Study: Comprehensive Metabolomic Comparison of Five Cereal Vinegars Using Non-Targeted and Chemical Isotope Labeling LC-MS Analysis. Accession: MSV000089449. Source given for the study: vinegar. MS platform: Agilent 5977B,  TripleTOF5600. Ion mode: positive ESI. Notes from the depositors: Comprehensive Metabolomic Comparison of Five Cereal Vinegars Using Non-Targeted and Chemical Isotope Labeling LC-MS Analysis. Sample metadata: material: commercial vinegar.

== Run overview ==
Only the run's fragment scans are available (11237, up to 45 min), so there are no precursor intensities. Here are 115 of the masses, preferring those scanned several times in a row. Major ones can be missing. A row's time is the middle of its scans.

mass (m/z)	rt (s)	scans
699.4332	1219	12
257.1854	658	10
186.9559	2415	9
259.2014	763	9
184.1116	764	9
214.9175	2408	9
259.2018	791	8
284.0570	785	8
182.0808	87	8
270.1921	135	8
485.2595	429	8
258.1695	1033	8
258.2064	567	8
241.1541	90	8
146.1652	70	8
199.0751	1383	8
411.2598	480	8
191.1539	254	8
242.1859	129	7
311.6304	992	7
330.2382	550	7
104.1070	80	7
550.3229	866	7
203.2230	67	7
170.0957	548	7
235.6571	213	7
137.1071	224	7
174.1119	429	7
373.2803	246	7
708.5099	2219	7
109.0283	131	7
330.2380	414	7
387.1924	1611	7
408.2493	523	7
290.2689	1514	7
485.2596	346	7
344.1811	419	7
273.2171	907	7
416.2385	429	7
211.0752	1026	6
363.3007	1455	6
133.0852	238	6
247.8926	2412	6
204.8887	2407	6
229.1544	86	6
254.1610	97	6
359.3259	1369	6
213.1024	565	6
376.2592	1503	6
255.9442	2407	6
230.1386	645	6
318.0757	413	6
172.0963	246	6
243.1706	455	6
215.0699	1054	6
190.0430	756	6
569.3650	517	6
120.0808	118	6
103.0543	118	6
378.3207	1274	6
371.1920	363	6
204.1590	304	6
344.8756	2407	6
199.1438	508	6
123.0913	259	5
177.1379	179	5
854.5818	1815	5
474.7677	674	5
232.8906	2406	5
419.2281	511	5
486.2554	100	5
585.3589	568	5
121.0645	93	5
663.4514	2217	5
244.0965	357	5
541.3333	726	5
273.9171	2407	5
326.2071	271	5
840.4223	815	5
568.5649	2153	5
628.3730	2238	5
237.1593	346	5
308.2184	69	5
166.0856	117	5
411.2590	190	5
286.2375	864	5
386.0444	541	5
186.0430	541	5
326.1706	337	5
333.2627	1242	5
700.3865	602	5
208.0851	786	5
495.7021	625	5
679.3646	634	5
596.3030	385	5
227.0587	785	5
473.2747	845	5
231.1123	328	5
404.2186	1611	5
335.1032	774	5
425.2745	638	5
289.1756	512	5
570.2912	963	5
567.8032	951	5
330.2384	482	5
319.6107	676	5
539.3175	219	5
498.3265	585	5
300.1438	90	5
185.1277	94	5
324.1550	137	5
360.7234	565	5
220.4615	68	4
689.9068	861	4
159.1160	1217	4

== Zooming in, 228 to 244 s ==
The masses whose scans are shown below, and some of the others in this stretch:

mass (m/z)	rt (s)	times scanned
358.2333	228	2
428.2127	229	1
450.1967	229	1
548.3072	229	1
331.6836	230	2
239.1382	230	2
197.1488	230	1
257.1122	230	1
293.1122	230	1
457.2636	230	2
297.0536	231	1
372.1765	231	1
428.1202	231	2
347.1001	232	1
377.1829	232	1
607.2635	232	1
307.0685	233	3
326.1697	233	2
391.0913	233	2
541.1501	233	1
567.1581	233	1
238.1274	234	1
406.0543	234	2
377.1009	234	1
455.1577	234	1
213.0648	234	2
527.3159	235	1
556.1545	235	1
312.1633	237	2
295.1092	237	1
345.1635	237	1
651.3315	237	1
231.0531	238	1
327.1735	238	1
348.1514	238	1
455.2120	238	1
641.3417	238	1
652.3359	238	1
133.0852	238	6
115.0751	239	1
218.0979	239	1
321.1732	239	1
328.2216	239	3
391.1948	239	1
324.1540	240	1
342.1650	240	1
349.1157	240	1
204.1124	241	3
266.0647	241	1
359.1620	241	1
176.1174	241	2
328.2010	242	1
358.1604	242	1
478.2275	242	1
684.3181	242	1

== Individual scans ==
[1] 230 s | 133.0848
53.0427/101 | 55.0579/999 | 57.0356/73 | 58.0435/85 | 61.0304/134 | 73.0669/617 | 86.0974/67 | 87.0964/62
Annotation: Likely formula C6H12O3 ([M+H]+, ion C6H13O3+). Some main peaks are unassigned, so the spectrum may be mixed.

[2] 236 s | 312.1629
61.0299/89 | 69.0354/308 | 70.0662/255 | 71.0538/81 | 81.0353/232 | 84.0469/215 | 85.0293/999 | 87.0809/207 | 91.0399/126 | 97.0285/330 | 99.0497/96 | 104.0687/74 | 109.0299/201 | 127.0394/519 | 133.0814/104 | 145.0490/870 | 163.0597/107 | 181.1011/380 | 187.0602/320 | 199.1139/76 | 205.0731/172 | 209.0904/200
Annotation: The ion is C12H26NO8+. Confidence 0.99.

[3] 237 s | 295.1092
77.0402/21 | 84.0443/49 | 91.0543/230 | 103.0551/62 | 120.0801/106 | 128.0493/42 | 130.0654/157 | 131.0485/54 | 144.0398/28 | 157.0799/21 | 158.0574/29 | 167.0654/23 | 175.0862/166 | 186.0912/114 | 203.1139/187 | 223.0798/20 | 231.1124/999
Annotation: Likely formula C14H18N2O3S ([M+H]+, ion C14H19N2O3S+). Confidence 0.91. Likely class: Carboxylic acids and derivatives.

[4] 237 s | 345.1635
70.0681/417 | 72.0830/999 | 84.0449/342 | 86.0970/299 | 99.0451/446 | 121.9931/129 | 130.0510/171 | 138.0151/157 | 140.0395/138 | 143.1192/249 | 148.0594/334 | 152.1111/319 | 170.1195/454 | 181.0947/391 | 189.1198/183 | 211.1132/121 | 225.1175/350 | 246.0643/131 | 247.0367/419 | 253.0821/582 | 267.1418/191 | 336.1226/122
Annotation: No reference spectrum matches. No confident formula. Small ions: 143.1192 C7H15N2O+, 130.0510 C5H8NO3+, 99.0451 C5H7O2+, 86.0970 C5H12N+, 84.0449 C4H6NO+.

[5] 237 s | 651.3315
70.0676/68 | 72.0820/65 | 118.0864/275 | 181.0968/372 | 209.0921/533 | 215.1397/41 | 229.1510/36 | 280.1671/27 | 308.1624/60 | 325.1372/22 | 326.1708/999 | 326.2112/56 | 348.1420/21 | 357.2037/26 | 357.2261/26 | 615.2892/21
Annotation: Best ion formula, uncertain: C30H47N6O10+. This ion alone may not settle the call. Confidence 0.56.

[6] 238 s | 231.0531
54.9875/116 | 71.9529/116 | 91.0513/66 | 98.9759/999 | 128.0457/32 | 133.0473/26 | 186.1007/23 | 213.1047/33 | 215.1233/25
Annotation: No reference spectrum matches. Tentative formulas, best first: C6H17O5P2+, score 0.08.

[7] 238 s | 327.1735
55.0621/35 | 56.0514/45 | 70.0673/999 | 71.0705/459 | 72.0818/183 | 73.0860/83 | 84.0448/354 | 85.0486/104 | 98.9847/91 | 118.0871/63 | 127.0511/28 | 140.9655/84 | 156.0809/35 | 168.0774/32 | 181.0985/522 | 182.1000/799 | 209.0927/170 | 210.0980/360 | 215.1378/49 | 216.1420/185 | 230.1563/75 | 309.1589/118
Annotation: Best ion formula, uncertain: C15H24N3O5+. The selected precursor is its M+1 isotope peak.

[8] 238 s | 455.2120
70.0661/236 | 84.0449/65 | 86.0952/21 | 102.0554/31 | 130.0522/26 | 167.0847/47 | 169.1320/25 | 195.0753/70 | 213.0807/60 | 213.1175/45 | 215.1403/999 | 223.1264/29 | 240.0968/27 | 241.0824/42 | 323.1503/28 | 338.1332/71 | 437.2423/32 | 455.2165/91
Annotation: Peaks explained: 338.1332 C15H20N3O6+, 215.1403 C10H19N2O3+, 70.0661 C4H8N+. Likely formula C20H30N4O8 ([M+H]+, ion C20H31N4O8+). Confidence 0.93.
Structure candidates for C20H30N4O8 [M+H]+, most likely first: CC(C)C(NC(=O)C1CCCN1C(=O)C(CCC(=O)O)NC(=O)C1CCC(=O)N1)C(=O)O (in silico): 20%; other: 80%

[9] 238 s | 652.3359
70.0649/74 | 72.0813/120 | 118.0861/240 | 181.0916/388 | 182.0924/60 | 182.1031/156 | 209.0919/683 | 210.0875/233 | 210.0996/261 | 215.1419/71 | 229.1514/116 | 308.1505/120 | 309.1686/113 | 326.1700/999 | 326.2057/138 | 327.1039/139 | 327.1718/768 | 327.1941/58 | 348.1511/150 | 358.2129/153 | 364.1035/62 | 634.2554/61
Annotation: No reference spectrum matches. No confident formula. Small ions: 118.0861 C5H12NO2+, 72.0813 C4H10N+, 70.0649 C4H8N+.

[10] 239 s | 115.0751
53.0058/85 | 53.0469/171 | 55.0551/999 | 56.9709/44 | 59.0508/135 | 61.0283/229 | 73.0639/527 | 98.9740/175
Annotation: Peaks explained: 73.0639 C4H9O+, 61.0283 C2H5O2+, 55.0551 C4H7+. The ion is C6H11O2+. Confidence 1.00.

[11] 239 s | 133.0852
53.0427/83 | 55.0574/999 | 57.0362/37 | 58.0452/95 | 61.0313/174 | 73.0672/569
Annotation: Likely formula C6H12O3 ([M+H]+, ion C6H13O3+). Some main peaks are unassigned, so the spectrum may be mixed.

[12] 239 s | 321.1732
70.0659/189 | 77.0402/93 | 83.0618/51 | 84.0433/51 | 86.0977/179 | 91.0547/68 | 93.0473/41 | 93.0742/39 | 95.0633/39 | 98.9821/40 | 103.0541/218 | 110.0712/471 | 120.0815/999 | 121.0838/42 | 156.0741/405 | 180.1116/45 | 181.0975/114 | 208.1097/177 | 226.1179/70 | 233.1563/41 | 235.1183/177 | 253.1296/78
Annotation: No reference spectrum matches. No confident formula. Small ions: 120.0815 C8H10N+, 103.0541 C8H7+, 91.0547 C7H7+, 70.0659 C4H8N+.

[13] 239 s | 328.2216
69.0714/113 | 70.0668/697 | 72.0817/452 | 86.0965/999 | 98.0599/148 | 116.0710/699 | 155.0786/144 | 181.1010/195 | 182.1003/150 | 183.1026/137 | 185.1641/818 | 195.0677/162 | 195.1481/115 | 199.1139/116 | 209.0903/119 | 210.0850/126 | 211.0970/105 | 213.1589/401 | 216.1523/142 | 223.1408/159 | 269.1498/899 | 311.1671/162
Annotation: Fragments: 269.1498 C13H21N2O4+, 213.1589 C11H21N2O2+, 185.1641 C10H21N2O+, 116.0710 C5H10NO2+, 86.0965 C5H12N+, 72.0817 C4H10N+. Best ion formula, uncertain: C16H30N3O4+. Confidence 0.61.
Structure candidates for C16H29N3O4 [M+H]+, most likely first: Leu-Val-Pro, CC(C)CC(N)C(=O)NC(C(=O)N1CCCC1C(=O)O)C(C)C: 15%; Ile-Val-Pro, CCC(C)C(N)C(=O)NC(C(=O)N1CCCC1C(=O)O)C(C)C: 13%; Val-Ile-Pro, CCC(C)C(NC(=O)C(N)C(C)C)C(=O)N1CCCC1C(=O)O: 7%; other: 65%

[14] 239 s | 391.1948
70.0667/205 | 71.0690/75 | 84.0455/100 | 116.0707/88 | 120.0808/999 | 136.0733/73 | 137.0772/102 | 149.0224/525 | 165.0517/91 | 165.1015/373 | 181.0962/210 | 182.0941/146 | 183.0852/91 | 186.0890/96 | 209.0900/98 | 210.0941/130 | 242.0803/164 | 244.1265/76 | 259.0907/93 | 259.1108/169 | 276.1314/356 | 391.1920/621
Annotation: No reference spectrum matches. No confident formula. Small ions: 120.0808 C8H10N+, 116.0707 C5H10NO2+, 84.0455 C4H6NO+.

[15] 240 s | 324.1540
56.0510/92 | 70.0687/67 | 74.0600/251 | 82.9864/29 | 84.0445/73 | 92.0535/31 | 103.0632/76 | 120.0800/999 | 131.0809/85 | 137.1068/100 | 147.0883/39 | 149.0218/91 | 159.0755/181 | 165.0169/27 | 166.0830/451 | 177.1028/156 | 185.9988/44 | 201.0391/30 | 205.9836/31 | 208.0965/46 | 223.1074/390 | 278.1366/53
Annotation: Fragments: 166.0830 C4H12N3O4+, 120.0800 C8H10N+. [M+H]+ of C15H21N3O5; probably Thr-Gly-Phe, CC(O)C(N)C(=O)NCC(=O)NC(Cc1ccccc1)C(=O)O or a near isomer. Confidence 0.72. Likely class: Polypeptides.

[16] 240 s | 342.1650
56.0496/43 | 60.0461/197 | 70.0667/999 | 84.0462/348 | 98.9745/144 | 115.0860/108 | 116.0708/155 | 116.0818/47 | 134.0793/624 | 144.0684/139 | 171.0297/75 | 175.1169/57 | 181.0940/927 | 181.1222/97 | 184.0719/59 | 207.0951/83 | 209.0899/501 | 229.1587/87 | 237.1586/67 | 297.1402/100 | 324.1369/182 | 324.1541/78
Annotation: Likely formula C15H23N3O6 ([M+H]+, ion C15H24N3O6+).

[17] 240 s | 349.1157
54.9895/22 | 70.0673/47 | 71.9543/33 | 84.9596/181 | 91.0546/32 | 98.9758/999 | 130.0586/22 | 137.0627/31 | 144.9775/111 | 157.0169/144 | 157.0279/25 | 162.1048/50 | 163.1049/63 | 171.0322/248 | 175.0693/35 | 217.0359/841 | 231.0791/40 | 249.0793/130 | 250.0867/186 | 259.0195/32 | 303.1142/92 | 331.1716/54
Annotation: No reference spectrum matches. Tentative formulas, best first: C12H21N4O6S+, score 0.08.

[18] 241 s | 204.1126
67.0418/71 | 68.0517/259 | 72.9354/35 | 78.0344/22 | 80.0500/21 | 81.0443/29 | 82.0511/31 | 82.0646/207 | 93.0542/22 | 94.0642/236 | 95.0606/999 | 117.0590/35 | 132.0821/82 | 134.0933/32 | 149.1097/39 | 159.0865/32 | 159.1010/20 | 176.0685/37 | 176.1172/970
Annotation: Likely formula C11H13N3O ([M+H]+, ion C11H14N3O+). A better scan would help confirm this. Confidence 0.71.

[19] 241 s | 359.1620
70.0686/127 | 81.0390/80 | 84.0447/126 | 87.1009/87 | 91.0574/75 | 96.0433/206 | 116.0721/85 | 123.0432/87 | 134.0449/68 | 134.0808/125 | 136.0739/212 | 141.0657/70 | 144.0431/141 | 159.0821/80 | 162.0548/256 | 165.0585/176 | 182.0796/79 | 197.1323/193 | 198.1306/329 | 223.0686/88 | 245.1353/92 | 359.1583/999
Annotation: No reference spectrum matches. No confident formula. Small ions: 141.0657 C6H9N2O2+, 134.0808 C5H12NO3+, 84.0447 C4H6NO+.

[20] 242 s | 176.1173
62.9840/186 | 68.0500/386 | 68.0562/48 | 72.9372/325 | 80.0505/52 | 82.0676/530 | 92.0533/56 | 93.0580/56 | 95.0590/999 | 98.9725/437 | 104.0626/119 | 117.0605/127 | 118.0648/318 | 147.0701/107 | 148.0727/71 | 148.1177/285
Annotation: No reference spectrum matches. No confident formula. Small ions: 118.0648 C8H8N+, 80.0505 C5H6N+, 68.0500 C4H6N+.

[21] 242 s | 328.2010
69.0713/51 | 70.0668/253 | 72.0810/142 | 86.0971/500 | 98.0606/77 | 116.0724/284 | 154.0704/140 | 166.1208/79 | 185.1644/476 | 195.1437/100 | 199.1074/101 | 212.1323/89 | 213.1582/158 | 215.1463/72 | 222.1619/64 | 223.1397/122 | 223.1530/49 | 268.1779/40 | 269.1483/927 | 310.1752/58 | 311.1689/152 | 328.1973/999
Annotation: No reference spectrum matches. No confident formula. Small ions: 86.0971 C5H12N+, 72.0810 C4H10N+.

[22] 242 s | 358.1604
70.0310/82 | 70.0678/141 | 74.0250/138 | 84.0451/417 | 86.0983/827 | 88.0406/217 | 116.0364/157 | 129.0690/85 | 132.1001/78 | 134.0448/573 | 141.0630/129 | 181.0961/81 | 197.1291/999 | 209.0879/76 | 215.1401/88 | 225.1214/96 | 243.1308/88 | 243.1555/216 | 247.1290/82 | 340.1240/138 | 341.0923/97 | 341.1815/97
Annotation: Likely formula C15H23N3O7 ([M+H]+, ion C15H24N3O7+). A better scan would help confirm this. Confidence 0.73.

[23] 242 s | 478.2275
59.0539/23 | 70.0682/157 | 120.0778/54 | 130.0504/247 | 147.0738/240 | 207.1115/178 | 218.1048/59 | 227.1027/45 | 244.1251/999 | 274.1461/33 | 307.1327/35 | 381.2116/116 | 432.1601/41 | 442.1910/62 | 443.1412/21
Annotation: Likely formula C22H31N5O7 ([M+H]+, ion C22H32N5O7+). Confidence 0.94. Likely class: Polypeptides.
Structure candidates for C22H31N5O7 [M+H]+, most likely first: CC(N)C(=O)NC(Cc1ccc(O)cc1)C(=O)N1CCCC1C(=O)NC(CCC(N)=O)C(=O)O (in silico): 7%; CC(NC(=O)C(N)Cc1ccc(O)cc1)C(=O)N1CCCC1C(=O)NC(CCC(N)=O)C(=O)O (in silico): 3%; other: 90%

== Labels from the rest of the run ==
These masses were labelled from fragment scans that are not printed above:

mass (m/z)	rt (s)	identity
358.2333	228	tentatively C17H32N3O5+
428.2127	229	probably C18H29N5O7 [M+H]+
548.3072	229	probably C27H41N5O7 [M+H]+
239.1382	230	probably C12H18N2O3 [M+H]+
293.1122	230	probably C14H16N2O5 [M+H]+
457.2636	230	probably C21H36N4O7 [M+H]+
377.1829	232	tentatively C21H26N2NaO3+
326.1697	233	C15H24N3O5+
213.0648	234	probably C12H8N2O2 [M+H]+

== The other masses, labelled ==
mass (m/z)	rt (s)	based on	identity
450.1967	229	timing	probably [M+Na]+ of the molecule that gives 428.2127 (C18H29N5O7)
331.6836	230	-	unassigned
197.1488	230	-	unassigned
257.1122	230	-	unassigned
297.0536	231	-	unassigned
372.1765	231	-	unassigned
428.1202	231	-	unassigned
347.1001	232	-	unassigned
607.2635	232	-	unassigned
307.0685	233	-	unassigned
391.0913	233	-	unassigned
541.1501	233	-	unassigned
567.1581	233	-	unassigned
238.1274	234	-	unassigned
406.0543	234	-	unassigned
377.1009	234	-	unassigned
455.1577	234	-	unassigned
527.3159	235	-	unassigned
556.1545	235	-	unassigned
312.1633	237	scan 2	C12H26NO8+
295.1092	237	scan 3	probably C14H18N2O3S [M+H]+
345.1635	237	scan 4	unassigned
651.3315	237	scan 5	tentatively C30H47N6O10+
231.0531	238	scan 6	unassigned
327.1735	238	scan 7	perhaps an isotope peak of C15H24N3O5+
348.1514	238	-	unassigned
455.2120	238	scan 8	probably C20H30N4O8 [M+H]+
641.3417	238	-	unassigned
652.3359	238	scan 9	unassigned
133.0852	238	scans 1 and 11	probably C6H12O3 [M+H]+ (the spectrum may be mixed)
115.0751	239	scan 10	C6H11O2+
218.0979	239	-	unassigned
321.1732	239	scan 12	unassigned
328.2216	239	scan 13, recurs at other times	tentatively C16H30N3O4+ (perhaps background, or a peak's tail)
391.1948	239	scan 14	unassigned
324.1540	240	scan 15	likely Thr-Gly-Phe or an isomer, C15H21N3O5 [M+H]+
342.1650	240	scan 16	probably C15H23N3O6 [M+H]+
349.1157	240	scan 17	unassigned
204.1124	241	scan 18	probably C11H13N3O [M+H]+
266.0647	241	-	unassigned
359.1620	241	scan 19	unassigned
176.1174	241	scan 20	unassigned
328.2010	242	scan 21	unassigned
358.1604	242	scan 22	probably C15H23N3O7 [M+H]+
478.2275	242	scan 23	probably C22H31N5O7 [M+H]+
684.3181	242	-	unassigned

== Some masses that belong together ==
- At 229 s, 2 masses probably come from one molecule, C18H29N5O7: 428.2127 [M+H]+ and 450.1967 [M+Na]+.